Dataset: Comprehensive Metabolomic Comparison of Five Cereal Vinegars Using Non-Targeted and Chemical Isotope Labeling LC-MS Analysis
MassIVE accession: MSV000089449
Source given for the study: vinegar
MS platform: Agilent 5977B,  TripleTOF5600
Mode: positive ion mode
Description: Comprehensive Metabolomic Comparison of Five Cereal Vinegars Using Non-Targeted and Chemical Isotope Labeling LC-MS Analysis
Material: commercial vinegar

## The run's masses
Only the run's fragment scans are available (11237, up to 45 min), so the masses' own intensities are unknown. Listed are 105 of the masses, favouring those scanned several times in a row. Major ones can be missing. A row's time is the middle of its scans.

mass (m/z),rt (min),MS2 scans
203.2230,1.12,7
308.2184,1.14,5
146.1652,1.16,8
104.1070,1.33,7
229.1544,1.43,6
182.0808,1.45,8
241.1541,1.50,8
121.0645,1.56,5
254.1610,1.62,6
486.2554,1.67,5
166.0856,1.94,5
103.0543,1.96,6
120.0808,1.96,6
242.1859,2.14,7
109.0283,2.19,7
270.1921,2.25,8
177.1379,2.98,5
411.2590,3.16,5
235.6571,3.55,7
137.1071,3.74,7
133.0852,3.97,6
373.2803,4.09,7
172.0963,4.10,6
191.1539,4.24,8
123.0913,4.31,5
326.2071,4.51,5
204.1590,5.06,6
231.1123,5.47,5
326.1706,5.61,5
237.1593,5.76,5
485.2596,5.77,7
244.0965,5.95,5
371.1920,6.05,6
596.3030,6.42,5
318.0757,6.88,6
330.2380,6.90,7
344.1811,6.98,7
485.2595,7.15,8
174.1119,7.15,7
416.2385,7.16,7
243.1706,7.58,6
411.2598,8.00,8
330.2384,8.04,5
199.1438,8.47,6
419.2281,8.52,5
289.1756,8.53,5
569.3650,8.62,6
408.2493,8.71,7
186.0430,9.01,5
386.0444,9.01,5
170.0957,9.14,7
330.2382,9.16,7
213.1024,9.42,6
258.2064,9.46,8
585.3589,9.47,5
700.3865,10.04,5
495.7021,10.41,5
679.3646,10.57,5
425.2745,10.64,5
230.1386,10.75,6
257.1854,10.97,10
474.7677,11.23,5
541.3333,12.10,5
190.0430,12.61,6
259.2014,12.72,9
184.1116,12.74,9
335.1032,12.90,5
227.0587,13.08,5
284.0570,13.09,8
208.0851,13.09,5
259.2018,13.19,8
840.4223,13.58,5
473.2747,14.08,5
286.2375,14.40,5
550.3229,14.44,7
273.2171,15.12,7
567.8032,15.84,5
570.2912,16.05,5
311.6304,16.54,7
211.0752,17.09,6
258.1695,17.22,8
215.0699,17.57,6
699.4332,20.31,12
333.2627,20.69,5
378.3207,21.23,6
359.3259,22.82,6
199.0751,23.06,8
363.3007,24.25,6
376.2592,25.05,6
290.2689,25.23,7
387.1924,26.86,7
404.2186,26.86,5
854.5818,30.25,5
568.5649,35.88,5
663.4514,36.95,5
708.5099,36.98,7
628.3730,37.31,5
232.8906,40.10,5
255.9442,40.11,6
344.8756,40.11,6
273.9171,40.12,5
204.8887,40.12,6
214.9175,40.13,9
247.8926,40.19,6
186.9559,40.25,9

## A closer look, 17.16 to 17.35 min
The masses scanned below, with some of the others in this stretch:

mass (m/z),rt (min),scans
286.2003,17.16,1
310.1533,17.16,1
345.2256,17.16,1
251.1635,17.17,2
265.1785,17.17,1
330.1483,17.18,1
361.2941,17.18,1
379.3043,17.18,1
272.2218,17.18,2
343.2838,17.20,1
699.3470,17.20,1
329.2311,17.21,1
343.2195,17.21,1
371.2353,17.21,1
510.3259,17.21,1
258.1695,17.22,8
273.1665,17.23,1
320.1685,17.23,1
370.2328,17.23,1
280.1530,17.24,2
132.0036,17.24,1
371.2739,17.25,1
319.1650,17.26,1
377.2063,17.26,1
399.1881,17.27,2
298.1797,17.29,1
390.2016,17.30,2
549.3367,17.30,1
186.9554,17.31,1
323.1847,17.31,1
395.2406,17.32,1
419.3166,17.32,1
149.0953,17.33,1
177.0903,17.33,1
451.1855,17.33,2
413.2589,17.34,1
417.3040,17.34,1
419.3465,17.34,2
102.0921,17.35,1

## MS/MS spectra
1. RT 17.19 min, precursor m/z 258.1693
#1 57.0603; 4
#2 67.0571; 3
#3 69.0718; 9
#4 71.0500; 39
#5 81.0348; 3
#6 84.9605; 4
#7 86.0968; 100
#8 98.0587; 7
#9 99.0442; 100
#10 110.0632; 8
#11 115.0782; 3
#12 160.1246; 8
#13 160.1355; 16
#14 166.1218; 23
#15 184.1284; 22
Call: Assigned product ions: 166.1218 C10H16NO+, 99.0442 C5H7O2+, 86.0968 C5H12N+, 71.0500 C4H7O+. C13H24NO4+; most likely C13H23NO4 as [M+H]+. No structure assigned.
Candidates for C13H23NO4 [M+H]+, with the chance of each: CCOC(=O)C(NC(=O)CCC(C)=O)C(C)CC (in silico), p=0.14 | other, p=0.86

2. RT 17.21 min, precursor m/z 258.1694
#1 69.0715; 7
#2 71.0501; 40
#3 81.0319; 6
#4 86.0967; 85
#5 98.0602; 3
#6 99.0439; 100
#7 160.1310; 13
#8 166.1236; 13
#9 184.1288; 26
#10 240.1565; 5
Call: C13H24NO4+; most likely C13H23NO4 as [M+H]+. No structure assigned. Class: Carboxylic acids and derivatives.
Candidates for C13H23NO4 [M+H]+, with the chance of each: CCOC(=O)C(NC(=O)CCC(C)=O)C(C)CC (in silico), p=0.14 | other, p=0.86

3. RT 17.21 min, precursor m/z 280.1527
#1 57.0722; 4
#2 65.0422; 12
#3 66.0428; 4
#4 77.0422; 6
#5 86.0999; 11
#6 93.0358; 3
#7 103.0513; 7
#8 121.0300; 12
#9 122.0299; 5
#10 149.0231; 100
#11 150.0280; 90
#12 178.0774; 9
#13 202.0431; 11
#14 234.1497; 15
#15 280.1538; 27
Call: Elutes with scan 1, and together they fit one molecule, C13H23NO4, as [M+H]+ there and [M+Na]+ here. Without that clue: Tentative composition C15H22NO4+. This scan alone may not settle the call.

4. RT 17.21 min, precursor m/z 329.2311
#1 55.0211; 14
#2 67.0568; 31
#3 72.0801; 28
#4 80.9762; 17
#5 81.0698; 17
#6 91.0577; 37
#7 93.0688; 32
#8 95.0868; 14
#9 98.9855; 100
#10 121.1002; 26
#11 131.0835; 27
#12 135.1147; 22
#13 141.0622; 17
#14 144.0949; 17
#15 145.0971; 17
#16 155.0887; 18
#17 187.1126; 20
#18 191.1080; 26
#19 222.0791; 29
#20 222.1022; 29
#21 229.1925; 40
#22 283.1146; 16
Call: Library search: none. Formula: undetermined. By mass alone: 95.0868 C7H11+, 81.0698 C6H9+, 72.0801 C4H10N+.

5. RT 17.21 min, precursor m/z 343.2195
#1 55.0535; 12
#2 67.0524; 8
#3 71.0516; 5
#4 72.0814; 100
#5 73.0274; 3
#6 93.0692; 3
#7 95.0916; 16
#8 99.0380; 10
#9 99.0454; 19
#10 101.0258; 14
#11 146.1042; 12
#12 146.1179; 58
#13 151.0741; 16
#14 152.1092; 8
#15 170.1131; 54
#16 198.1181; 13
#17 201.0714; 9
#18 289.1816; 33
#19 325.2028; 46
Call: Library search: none. Formula: undetermined. By mass alone: 72.0814 C4H10N+, 55.0535 C4H7+.

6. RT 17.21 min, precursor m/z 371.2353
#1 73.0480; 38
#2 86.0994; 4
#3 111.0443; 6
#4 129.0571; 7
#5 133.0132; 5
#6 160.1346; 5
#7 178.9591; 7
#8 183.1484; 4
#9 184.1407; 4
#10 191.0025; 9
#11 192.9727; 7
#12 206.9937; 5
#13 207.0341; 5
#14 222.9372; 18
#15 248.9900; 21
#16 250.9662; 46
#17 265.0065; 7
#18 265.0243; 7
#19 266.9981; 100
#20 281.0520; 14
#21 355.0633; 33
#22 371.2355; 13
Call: Reads as siloxane background ion.

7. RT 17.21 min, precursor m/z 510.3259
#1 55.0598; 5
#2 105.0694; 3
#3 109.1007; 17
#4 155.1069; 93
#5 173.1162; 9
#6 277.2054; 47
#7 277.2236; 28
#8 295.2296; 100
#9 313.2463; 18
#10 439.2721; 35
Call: Tentative composition C24H48NO10+.

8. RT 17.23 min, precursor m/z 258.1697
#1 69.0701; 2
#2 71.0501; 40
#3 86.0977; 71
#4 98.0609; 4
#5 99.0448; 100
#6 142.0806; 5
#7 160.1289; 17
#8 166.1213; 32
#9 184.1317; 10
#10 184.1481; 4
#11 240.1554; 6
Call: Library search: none. Formula: undetermined. By mass alone: 99.0448 C5H7O2+, 71.0501 C4H7O+.

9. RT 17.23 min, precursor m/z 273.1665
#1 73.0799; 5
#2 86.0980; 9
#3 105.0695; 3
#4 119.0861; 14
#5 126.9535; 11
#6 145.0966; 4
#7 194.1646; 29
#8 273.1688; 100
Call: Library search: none. Formula: undetermined. By mass alone: 119.0861 C9H11+, 105.0695 C8H9+.

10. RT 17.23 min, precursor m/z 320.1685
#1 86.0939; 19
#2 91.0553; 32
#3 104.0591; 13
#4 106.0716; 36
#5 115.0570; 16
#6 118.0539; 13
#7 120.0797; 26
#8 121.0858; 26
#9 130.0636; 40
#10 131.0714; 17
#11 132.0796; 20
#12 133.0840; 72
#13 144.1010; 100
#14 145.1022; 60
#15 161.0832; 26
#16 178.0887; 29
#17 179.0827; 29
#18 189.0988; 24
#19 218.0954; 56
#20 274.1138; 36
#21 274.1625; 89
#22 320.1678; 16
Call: Tentative composition C17H23N2O4+. The selected precursor is its M+1 isotope peak.

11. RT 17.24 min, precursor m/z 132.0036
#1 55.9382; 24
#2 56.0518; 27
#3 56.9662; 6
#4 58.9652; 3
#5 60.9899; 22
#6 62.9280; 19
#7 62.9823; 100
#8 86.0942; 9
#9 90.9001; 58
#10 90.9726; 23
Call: Reads as inorganic or metal-containing ion.

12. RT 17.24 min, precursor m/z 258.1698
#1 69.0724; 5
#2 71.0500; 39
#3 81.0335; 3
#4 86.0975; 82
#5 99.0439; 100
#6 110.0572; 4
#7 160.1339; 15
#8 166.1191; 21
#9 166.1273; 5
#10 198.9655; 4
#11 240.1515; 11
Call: Peaks explained: 160.1339 C8H18NO2+, 99.0439 C5H7O2+, 86.0975 C5H12N+, 71.0500 C4H7O+. C13H24NO4+; most likely C13H23NO4 as [M+H]+. No structure assigned. Class: Carboxylic acids and derivatives.
Candidates for C13H23NO4 [M+H]+, with the chance of each: CCOC(=O)C(NC(=O)CCC(C)=O)C(C)CC (in silico), p=0.14 | other, p=0.86

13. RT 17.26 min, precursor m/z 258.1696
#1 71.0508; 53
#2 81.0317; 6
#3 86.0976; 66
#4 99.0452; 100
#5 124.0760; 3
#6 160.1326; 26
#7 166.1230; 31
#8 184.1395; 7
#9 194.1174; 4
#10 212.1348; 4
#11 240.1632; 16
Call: Fragments: 99.0452 C5H7O2+, 86.0976 C5H12N+. C13H24NO4+; most likely C13H23NO4 as [M+H]+. No structure assigned. Class: Carboxylic acids and derivatives.
Candidates for C13H23NO4 [M+H]+, with the chance of each: CCOC(=O)C(NC(=O)CCC(C)=O)C(C)CC (in silico), p=0.14 | other, p=0.86

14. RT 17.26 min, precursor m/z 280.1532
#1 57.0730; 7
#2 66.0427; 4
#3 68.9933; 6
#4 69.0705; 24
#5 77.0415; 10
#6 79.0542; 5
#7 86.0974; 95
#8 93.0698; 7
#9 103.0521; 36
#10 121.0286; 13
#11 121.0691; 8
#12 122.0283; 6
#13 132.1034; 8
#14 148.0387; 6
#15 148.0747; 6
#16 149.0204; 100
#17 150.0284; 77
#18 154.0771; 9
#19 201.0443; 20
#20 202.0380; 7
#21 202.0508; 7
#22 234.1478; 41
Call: Appears at about the same time as scan 1, and the two masses fit one molecule, C13H23NO4, as [M+H]+ there and [M+Na]+ here. From this scan alone: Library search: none. Formula: undetermined. Losses from the precursor: CH2O2 to 234.1478. By mass alone: 93.0698 C7H9+, 86.0974 C5H12N+, 69.0705 C5H9+. Commonly read as 86.0974 (leucine or isoleucine immonium), though other structures fit.

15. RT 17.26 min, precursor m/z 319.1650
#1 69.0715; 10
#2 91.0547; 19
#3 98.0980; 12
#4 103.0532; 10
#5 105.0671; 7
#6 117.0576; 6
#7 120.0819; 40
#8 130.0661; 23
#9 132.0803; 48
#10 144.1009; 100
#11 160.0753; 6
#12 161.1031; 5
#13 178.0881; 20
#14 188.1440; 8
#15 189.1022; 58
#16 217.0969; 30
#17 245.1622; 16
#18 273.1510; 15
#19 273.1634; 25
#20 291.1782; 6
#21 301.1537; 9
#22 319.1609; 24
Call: Assigned product ions: 189.1022 C11H13N2O+, 132.0803 C9H10N+, 120.0819 C8H10N+. C17H23N2O4+; most likely C17H22N2O4 as [M+H]+. No structure assigned. Class: Carboxylic acids and derivatives.

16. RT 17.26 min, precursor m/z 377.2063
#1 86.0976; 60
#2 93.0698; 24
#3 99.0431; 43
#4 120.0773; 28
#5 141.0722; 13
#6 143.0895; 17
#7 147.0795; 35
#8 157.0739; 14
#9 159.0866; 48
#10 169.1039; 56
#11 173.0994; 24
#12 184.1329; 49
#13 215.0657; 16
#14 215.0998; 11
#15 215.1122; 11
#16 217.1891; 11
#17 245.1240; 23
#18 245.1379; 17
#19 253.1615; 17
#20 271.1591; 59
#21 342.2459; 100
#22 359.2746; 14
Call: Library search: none. Formula: undetermined. By mass alone: 93.0698 C7H9+, 86.0976 C5H12N+. Commonly read as 86.0976 (leucine or isoleucine immonium), though other structures fit.

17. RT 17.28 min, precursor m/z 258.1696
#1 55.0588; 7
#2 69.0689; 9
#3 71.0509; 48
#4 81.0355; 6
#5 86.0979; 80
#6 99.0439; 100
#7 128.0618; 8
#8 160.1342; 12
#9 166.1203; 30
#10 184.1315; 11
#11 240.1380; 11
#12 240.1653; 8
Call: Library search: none. Formula: undetermined. By mass alone: 160.1342 C8H18NO2+, 69.0689 C5H9+.

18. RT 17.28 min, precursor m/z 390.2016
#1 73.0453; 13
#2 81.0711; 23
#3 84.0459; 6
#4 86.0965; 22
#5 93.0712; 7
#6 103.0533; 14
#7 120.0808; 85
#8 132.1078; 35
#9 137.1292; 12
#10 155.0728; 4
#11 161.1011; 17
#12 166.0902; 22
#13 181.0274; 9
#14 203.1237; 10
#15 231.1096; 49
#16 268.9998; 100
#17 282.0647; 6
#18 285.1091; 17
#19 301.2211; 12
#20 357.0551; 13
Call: Tentative composition C20H28N3O5+.

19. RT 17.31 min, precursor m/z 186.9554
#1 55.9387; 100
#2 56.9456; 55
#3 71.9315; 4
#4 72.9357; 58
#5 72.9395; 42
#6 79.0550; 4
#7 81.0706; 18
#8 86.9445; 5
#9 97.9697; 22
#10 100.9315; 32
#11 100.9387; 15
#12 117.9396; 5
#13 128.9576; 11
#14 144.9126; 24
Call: Reads as inorganic or metal-containing ion.

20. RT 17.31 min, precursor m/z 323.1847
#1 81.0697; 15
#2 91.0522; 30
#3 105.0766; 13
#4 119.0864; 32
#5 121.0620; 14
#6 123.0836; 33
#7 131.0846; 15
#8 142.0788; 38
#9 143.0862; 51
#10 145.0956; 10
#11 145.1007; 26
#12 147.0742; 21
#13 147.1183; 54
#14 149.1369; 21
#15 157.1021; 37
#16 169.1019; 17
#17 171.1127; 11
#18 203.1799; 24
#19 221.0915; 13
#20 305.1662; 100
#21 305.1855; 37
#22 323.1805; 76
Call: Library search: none. Formula: undetermined. By mass alone: 169.1019 C13H13+, 157.1021 C12H13+, 145.1007 C11H13+, 143.0862 C11H11+, 119.0864 C9H11+.

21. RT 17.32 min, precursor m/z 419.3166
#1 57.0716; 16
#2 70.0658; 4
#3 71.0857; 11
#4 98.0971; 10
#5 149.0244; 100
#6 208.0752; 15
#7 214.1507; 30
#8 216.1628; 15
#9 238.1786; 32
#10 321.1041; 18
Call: Assigned product ions: 149.0244 C8H5O3+, 71.0857 C5H11+. Composition C26H43O4+; not identified further.

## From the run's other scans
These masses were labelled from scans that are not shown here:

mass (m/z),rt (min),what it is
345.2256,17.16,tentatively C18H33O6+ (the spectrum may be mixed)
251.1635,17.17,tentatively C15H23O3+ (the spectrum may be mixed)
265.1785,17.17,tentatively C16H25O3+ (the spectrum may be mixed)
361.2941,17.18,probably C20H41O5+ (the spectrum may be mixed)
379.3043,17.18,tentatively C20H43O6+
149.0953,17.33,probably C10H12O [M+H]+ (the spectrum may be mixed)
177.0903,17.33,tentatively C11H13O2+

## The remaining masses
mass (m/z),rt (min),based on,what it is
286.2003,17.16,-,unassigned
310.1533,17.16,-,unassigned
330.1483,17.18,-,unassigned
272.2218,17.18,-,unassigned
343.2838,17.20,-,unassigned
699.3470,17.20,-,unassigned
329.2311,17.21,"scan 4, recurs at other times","unassigned (perhaps background, or a peak's tail)"
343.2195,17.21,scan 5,unassigned
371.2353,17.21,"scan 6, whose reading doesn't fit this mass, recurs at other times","unassigned (perhaps background, or a peak's tail)"
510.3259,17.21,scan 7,tentatively C24H48NO10+
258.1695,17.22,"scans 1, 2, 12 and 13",probably C13H23NO4 [M+H]+
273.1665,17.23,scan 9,unassigned
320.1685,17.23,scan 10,perhaps an isotope peak of C17H23N2O4+
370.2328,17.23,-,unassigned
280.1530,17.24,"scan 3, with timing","tentatively C15H22NO4+, though it may just be [M+Na]+ of the molecule that gives 258.1695 (C13H23NO4)"
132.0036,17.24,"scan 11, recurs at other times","probably an inorganic or metal-containing ion (perhaps background, or a peak's tail)"
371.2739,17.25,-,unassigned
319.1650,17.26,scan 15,probably C17H22N2O4 [M+H]+
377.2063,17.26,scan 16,unassigned
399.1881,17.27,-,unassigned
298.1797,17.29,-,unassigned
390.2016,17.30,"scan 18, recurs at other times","tentatively C20H28N3O5+ (perhaps background, or a peak's tail)"
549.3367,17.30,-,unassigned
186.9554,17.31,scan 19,probably an inorganic or metal-containing ion
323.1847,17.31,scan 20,unassigned
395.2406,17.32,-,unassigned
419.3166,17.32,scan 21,probably C26H43O4+
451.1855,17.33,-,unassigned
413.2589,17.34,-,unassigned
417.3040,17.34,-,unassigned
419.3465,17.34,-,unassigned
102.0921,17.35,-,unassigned